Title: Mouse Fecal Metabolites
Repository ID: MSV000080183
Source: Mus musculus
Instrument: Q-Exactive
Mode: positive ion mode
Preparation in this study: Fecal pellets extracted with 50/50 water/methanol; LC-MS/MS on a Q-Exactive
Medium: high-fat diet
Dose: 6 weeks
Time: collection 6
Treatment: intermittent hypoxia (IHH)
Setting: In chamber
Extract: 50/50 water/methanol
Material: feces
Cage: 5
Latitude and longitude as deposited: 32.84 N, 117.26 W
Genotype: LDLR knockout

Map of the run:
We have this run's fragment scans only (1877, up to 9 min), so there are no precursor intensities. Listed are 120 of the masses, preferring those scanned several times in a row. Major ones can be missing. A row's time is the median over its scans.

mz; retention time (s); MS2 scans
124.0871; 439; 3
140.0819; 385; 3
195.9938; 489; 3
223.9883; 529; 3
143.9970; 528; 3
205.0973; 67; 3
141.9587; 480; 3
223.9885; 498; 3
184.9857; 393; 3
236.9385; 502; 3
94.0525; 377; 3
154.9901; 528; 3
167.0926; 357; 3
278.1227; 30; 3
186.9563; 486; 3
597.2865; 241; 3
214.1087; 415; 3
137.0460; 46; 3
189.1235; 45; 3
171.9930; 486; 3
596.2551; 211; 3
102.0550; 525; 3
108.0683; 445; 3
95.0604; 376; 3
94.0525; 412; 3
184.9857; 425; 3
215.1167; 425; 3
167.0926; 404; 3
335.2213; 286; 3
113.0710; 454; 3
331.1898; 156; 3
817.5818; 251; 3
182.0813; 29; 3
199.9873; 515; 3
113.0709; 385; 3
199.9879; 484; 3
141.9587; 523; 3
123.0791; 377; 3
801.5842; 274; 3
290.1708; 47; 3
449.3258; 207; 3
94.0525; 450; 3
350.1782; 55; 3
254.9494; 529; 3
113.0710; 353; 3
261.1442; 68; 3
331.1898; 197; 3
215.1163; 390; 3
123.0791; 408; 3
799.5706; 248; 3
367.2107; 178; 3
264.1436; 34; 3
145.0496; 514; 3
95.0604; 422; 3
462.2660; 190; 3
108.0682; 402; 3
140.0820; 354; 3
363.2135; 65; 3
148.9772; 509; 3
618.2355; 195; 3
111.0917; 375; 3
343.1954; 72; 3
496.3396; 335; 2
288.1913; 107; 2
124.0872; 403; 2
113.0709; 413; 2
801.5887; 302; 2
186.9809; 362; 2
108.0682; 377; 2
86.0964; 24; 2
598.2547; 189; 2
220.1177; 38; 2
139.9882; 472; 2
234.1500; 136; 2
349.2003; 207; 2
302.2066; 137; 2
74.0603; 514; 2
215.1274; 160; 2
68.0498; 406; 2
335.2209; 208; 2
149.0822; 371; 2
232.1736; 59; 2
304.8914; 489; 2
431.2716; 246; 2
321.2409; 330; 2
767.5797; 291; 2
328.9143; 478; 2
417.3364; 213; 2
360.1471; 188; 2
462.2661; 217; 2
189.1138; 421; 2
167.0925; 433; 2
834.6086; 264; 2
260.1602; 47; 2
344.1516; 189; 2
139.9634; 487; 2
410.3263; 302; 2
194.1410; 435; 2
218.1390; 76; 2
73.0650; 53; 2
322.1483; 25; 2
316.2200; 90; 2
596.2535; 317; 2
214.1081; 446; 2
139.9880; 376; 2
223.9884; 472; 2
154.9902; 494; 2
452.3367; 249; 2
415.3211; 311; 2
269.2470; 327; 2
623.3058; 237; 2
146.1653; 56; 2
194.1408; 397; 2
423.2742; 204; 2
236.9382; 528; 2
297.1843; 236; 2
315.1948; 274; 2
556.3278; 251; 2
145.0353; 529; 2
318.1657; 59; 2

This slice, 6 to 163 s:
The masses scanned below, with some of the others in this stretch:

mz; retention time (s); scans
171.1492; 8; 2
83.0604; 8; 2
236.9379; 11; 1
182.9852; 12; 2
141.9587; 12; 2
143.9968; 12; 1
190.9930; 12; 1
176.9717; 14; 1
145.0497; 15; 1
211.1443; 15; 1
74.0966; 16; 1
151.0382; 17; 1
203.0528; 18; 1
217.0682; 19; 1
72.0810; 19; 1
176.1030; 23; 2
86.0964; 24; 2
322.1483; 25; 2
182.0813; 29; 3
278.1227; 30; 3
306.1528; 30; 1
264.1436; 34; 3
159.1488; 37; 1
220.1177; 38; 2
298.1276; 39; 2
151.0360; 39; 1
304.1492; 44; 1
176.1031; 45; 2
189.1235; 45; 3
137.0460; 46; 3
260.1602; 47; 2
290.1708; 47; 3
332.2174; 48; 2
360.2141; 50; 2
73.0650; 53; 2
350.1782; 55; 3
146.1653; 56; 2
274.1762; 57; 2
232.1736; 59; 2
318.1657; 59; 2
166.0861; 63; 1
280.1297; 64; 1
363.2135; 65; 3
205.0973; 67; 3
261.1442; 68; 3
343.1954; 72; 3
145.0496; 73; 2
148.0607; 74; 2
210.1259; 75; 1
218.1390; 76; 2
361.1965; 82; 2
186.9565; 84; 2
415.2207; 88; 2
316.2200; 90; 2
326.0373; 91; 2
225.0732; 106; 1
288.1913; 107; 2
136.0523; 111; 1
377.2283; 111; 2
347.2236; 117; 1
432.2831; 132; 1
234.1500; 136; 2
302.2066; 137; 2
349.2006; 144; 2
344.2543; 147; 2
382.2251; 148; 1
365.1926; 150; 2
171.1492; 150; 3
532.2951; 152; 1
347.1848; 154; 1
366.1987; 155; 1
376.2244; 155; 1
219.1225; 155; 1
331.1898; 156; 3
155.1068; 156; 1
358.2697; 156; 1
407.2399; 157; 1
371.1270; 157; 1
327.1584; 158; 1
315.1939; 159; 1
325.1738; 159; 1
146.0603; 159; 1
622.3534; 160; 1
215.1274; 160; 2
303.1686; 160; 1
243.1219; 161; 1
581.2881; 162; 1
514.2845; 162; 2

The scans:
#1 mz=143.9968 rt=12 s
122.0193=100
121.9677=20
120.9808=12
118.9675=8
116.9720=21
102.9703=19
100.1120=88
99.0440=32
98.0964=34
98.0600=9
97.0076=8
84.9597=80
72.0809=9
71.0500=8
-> Reads as inorganic or metal-containing ion. A better scan would help confirm this.

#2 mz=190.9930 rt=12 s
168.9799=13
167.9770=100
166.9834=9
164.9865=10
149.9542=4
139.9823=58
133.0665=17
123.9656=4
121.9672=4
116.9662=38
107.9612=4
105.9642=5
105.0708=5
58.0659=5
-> Reads as inorganic or metal-containing ion.

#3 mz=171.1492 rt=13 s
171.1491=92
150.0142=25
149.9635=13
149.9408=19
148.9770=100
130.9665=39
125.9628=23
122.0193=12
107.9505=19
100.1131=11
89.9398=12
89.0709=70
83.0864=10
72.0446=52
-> Tentative composition C9H19N2O+. Much of the strong signal is not assigned to this ion.

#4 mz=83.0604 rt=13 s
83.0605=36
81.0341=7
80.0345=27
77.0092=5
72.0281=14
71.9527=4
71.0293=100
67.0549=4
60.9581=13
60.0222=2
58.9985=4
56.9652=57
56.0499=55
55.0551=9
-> Ion formula C4H7N2+; adduct and structure open. A better scan would help confirm this. Much of the strong signal is not assigned to this ion.

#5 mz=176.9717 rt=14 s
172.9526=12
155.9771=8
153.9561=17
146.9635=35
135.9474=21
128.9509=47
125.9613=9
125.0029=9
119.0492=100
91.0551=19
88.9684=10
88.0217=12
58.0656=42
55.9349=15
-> Reads as inorganic or metal-containing ion.

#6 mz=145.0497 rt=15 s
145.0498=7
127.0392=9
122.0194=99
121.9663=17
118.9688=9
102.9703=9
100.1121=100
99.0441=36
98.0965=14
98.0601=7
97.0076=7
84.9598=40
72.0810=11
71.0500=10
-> Ion formula C6H9O4+; adduct and structure open. Much of the strong signal is not assigned to this ion.

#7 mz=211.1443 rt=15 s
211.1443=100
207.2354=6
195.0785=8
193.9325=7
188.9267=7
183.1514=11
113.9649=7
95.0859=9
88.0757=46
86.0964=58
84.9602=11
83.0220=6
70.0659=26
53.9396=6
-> [M+H]+ of C11H18N2O2; a weak lead is Cyclo(proline-leucine), CC(C)CC1NC(=O)C2CCCN2C1=O or something close to it. Likely class: Carboxylic acids and derivatives.
Chance of each structure for C11H18N2O2 [M+H]+: Cyclo(proline-leucine), CC(C)CC1NC(=O)C2CCCN2C1=O, p=0.31 | CC(C)CC1C(=O)NC2CCCN2C1=O, p=0.04 | other, p=0.65
Peaks: m/z 70.0659 C4H8N+ | m/z 86.0964 C5H12N+ | m/z 88.0757 C4H10NO+ | m/z 95.0859 C7H11+ | m/z 211.1443 C11H19N2O2+ (precursor)

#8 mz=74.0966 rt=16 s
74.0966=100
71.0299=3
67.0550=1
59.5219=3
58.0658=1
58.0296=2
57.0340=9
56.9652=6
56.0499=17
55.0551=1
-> Tentative composition C4H12N+.

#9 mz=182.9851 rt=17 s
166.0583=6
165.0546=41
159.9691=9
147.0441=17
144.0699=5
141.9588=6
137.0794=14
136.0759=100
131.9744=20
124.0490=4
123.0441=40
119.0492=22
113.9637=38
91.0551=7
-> Reads as iron adduct ion (FeC5H7N2O2+). A better scan would help confirm this.

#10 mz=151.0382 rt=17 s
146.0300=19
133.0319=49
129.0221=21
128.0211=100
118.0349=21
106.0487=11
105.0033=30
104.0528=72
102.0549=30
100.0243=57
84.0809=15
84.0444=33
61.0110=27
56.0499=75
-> Fragments with one fitting formula: 102.0549 C4H8NO2+, 84.0809 C5H10N+.

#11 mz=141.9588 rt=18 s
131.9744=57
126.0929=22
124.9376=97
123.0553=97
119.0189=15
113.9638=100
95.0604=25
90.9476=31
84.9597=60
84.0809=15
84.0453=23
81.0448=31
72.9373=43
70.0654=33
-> Reads as iron adduct ion (FeC3H4NO2+).

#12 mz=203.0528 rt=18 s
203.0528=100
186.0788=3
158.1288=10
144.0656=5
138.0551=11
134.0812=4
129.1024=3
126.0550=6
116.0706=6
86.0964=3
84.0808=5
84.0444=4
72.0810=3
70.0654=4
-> Fragments with one fitting formula: 84.0444 C4H6NO+.

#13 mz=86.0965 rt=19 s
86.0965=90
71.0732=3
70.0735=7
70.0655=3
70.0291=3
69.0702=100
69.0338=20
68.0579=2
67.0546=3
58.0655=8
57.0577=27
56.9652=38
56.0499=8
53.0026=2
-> Likely formula C5H11N ([M+H]+, ion C5H12N+).
Chance of each structure for C5H11N [M+H]+: pentan-2-imine, CCCC(C)=N, p=0.05 | Piperidine, C1CCNCC1, p=0.05 | 2-methylbutan-1-imine, CCC(C)C=N, p=0.03 | other, p=0.87
Peaks: m/z 56.0499 C3H6N+ | m/z 58.0655 C3H8N+ | m/z 69.0702 C5H9+ | m/z 86.0965 C5H12N+ (precursor)

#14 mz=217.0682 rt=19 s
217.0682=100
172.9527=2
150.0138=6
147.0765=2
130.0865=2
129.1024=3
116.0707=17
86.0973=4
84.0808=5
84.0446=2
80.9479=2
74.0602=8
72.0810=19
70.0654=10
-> Fragments with one fitting formula: 84.0446 C4H6NO+, 74.0602 C3H8NO+, 70.0654 C4H8N+.

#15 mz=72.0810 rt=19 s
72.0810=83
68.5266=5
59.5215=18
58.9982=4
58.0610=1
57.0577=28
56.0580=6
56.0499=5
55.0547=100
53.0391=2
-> Ion formula C4H10N+; adduct and structure open. May be an in-source fragment.
Peaks: m/z 55.0547 C4H7+ | m/z 56.0499 C3H6N+ | m/z 72.0810 C4H10N+ (precursor)

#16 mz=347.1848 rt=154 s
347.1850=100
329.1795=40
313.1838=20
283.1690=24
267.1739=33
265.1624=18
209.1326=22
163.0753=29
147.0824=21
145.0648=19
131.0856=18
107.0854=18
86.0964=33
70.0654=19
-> Losses from the precursor: CH2O2 + H2O to 283.1690. Fragments with one fitting formula: 131.0856 C10H11+, 107.0854 C8H11+, 86.0964 C5H12N+, 70.0654 C4H8N+.

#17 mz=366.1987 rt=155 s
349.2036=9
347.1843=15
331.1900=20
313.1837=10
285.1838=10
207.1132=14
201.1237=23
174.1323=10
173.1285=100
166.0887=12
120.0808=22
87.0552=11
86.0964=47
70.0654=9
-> Likely formula C18H27N3O5 ([M+H]+, ion C18H28N3O5+). Likely class: Polypeptides.
Chance of each structure for C18H27N3O5 [M+H]+: Leu-Ser-Phe, CC(C)CC(N)C(=O)NC(CO)C(=O)NC(Cc1ccccc1)C(=O)O, p=0.04 | Ser-Phe-Ile, CCC(C)C(NC(=O)C(Cc1ccccc1)NC(=O)C(N)CO)C(=O)O, p=0.03 | Ser-Ile-Phe, CCC(C)C(NC(=O)C(N)CO)C(=O)NC(Cc1ccccc1)C(=O)O, p=0.03 | other, p=0.90
Peaks: m/z 70.0654 C4H8N+ | m/z 86.0964 C5H12N+ | m/z 87.0552 C3H7N2O+ | m/z 120.0808 C8H10N+ | m/z 173.1285 C8H17N2O2+ | m/z 201.1237 C9H17N2O3+ | m/z 207.1132 C11H15N2O2+ | m/z 331.1900 C18H25N3O3+• | m/z 347.1843 C18H25N3O4+•

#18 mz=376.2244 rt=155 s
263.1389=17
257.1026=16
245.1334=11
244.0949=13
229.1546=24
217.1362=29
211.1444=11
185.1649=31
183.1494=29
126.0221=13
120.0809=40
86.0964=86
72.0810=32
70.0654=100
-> Likely formula C20H29N3O4 ([M+H]+, ion C20H30N3O4+).
Peaks: m/z 70.0654 C4H8N+ | m/z 72.0810 C4H10N+ | m/z 86.0964 C5H12N+ | m/z 120.0809 C8H10N+ | m/z 183.1494 C10H19N2O+ | m/z 185.1649 C10H21N2O+ | m/z 211.1444 C11H19N2O2+ | m/z 229.1546 C11H21N2O3+ | m/z 245.1334 C19H17+ | m/z 263.1389 C14H19N2O3+

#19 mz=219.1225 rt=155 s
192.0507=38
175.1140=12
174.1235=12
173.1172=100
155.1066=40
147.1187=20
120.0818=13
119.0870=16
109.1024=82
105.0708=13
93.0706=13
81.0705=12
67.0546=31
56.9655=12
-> Losses from the precursor: CH2O2 to 173.1172, CH2O2 + H2O to 155.1066. Fragments with one fitting formula: 120.0818 C8H10N+, 105.0708 C8H9+, 93.0706 C7H9+, 81.0705 C6H9+, 67.0546 C5H7+.

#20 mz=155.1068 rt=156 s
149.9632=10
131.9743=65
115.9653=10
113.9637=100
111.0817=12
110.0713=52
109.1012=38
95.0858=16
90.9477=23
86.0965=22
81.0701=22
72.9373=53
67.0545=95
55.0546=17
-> Losses from the precursor: CH2O2 to 109.1012, C2H4O2 to 95.0858. Fragments with one fitting formula: 109.1012 C8H13+, 95.0858 C7H11+, 86.0965 C5H12N+, 81.0701 C6H9+, 67.0545 C5H7+, 55.0546 C4H7+.

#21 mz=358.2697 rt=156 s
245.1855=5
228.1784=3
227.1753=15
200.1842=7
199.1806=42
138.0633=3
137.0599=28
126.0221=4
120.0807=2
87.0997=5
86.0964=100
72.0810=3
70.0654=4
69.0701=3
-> Likely formula C18H35N3O4 ([M+H]+, ion C18H36N3O4+).
Chance of each structure for C18H35N3O4 [M+H]+: Leu-leu-leu, CC(C)CC(N)C(=O)NC(CC(C)C)C(=O)NC(CC(C)C)C(=O)O, p=0.15 | Ile-Ile-Ile, CCC(C)C(N)C(=O)NC(C(=O)NC(C(=O)O)C(C)CC)C(C)CC, p=0.04 | other, p=0.81
Peaks: m/z 86.0964 C5H12N+ | m/z 137.0599 C8H9O2+ | m/z 199.1806 C11H23N2O+ | m/z 227.1753 C12H23N2O2+ | m/z 245.1855 C12H25N2O3+

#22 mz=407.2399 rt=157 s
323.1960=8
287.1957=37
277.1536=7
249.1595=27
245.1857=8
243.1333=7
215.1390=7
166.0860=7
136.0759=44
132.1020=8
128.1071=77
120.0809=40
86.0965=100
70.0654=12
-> Fragments with one fitting formula: 120.0809 C8H10N+, 86.0965 C5H12N+, 70.0654 C4H8N+.

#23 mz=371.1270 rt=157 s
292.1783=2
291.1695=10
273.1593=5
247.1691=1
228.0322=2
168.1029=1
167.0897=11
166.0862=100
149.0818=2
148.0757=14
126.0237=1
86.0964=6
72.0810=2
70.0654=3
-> Candidate ion formulas, none certain: C16H23N2O6S+, score 0.38. Fragments with one fitting formula: 86.0964 C5H12N+.

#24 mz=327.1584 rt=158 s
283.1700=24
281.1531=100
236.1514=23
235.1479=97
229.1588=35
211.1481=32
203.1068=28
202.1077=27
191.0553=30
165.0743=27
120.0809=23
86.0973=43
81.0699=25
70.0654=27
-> Candidate ion formulas, none certain: C12H27N2O6S+, score 0.14. Losses from the precursor: CO2 to 283.1700, CH2O2 to 281.1531. Fragments with one fitting formula: 120.0809 C8H10N+, 86.0973 C5H12N+, 81.0699 C6H9+, 70.0654 C4H8N+.

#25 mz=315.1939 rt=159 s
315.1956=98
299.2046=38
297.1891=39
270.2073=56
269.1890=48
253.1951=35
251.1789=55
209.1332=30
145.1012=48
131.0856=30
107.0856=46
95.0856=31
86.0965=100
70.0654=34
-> Losses from the precursor: CH2O2 to 269.1890, CH2O2 + H2O to 251.1789. Fragments with one fitting formula: 145.1012 C11H13+, 131.0856 C10H11+, 107.0856 C8H11+, 95.0856 C7H11+, 86.0965 C5H12N+, 70.0654 C4H8N+.

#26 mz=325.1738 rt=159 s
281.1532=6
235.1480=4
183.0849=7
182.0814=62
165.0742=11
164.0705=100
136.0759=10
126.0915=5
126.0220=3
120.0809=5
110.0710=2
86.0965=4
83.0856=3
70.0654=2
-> Tentative composition C16H25N2O5+. This spectrum alone may not be enough to confirm it.
Peaks: m/z 120.0809 C8H10N+ | m/z 126.0915 C7H12NO+ | m/z 136.0759 C8H10NO+ | m/z 164.0705 C9H10NO2+ | m/z 182.0814 C9H12NO3+

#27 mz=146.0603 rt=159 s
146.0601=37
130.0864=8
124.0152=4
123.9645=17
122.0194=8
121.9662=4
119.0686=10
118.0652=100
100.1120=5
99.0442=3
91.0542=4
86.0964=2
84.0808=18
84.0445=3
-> Ion formula C9H8NO+; adduct and structure open. Likely class: Indoles and derivatives. A better scan would help confirm this.
Peaks: m/z 91.0542 C7H7+ | m/z 118.0652 C8H8N+ | m/z 146.0601 C9H8NO+ (precursor)

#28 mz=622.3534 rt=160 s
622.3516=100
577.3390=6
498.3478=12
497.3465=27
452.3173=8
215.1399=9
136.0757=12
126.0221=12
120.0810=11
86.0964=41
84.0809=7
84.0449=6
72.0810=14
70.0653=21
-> Fragments with one fitting formula: 120.0810 C8H10N+, 86.0964 C5H12N+, 84.0809 C5H10N+, 84.0449 C4H6NO+, 72.0810 C4H10N+, 70.0653 C4H8N+.

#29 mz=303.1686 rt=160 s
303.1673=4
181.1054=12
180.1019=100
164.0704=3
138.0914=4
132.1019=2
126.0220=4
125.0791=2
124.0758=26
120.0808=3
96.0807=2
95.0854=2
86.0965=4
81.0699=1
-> Tentative composition C17H23N2O3+.
Peaks: m/z 86.0965 C5H12N+ | m/z 124.0758 C7H10NO+ | m/z 138.0914 C8H12NO+ | m/z 180.1019 C10H14NO2+ | m/z 303.1673 C17H23N2O3+ (precursor)

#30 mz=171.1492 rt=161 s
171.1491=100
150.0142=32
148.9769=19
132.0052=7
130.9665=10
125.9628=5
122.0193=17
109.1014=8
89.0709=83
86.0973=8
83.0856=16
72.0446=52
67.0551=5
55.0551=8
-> [M+H]+ of C9H18N2O; best candidate, uncertain: 3-Cyclohexyl-1,1-dimethylurea, CN(C)C(=O)NC1CCCCC1.
Chance of each structure for C9H18N2O [M+H]+: 3-Cyclohexyl-1,1-dimethylurea, CN(C)C(=O)NC1CCCCC1, p=0.61 | other, p=0.39
Peaks: m/z 55.0551 C4H7+ | m/z 67.0551 C5H7+ | m/z 72.0446 C3H6NO+ | m/z 83.0856 C6H11+ | m/z 86.0973 C5H12N+ | m/z 89.0709 C3H9N2O+ | m/z 109.1014 C8H13+ | m/z 171.1491 C9H19N2O+ (precursor)

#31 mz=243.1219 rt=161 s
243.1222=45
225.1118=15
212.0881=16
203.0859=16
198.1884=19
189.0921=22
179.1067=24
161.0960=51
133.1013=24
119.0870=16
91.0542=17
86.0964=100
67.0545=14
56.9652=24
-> Losses from the precursor: H2O to 225.1118, CH2O2 + H2O to 179.1067. Fragments with one fitting formula: 133.1013 C10H13+, 91.0542 C7H7+, 86.0964 C5H12N+, 67.0545 C5H7+.

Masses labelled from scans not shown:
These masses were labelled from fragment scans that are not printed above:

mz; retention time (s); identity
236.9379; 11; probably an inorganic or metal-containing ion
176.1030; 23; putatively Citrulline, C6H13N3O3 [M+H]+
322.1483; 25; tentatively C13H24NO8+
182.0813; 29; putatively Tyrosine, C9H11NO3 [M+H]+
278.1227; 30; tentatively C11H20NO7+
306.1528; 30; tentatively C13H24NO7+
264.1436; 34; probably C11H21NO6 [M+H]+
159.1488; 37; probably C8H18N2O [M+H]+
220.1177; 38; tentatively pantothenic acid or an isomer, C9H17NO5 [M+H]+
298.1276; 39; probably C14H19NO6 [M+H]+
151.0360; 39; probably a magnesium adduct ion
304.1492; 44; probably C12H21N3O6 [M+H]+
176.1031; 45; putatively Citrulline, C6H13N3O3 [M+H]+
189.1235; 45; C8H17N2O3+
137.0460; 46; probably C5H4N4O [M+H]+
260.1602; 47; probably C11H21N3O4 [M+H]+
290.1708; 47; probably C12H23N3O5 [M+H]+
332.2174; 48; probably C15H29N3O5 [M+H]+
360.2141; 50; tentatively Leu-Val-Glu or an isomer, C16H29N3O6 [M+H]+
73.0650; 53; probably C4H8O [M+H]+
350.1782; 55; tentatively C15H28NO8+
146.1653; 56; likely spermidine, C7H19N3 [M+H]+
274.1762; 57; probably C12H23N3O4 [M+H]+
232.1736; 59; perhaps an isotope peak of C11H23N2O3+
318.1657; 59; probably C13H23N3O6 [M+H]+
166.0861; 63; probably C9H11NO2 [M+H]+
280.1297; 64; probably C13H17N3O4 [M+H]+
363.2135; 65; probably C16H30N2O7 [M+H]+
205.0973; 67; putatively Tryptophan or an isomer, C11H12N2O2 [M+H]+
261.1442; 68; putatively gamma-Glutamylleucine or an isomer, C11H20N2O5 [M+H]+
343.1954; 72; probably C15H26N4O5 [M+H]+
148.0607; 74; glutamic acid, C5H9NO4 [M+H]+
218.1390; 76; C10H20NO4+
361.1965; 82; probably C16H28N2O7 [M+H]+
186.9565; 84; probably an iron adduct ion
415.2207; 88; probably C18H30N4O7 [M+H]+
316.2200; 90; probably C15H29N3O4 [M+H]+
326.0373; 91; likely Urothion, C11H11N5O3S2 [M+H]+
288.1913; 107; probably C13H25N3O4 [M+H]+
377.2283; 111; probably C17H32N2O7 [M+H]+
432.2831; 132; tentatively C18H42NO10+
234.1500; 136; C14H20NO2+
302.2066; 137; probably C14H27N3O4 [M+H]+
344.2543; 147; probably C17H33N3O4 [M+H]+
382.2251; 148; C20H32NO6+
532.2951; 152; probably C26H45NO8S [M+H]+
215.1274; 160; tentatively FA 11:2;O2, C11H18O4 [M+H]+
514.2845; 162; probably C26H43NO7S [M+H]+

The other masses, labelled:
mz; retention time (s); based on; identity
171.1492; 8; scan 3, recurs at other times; tentatively C9H19N2O+ (the spectrum may be mixed) (perhaps background, or a peak's tail)
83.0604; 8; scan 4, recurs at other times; probably C4H7N2+ (the spectrum may be mixed) (perhaps background, or a peak's tail)
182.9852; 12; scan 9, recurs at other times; probably an iron adduct ion (perhaps background, or a peak's tail)
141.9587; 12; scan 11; probably an iron adduct ion
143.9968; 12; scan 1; probably an inorganic or metal-containing ion
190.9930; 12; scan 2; probably an inorganic or metal-containing ion
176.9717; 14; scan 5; probably an inorganic or metal-containing ion
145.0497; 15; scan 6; probably C6H9O4+ (the spectrum may be mixed)
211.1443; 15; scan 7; tentatively Cyclo(proline-leucine) or an isomer, C11H18N2O2 [M+H]+
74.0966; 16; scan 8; tentatively C4H12N+
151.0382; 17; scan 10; unassigned
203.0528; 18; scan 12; unassigned
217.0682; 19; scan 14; unassigned
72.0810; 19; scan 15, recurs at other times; C4H10N+ (perhaps background, or a peak's tail)
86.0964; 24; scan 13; probably C5H11N [M+H]+
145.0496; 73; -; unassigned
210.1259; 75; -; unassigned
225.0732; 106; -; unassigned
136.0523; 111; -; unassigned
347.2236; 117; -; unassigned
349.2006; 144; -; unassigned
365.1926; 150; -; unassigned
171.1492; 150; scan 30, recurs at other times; tentatively 3-Cyclohexyl-1,1-dimethylurea, C9H18N2O [M+H]+ (perhaps background, or a peak's tail)
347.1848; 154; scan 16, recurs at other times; unassigned (perhaps background, or a peak's tail)
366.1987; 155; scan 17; probably C18H27N3O5 [M+H]+
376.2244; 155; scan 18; probably C20H29N3O4 [M+H]+
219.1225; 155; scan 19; unassigned
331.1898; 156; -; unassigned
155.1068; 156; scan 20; unassigned
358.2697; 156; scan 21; probably C18H35N3O4 [M+H]+
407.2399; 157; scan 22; unassigned
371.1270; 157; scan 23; unassigned
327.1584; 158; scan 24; unassigned
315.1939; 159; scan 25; unassigned
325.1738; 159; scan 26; tentatively C16H25N2O5+
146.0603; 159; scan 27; probably C9H8NO+
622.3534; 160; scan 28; unassigned
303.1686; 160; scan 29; tentatively C17H23N2O3+
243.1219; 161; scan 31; unassigned
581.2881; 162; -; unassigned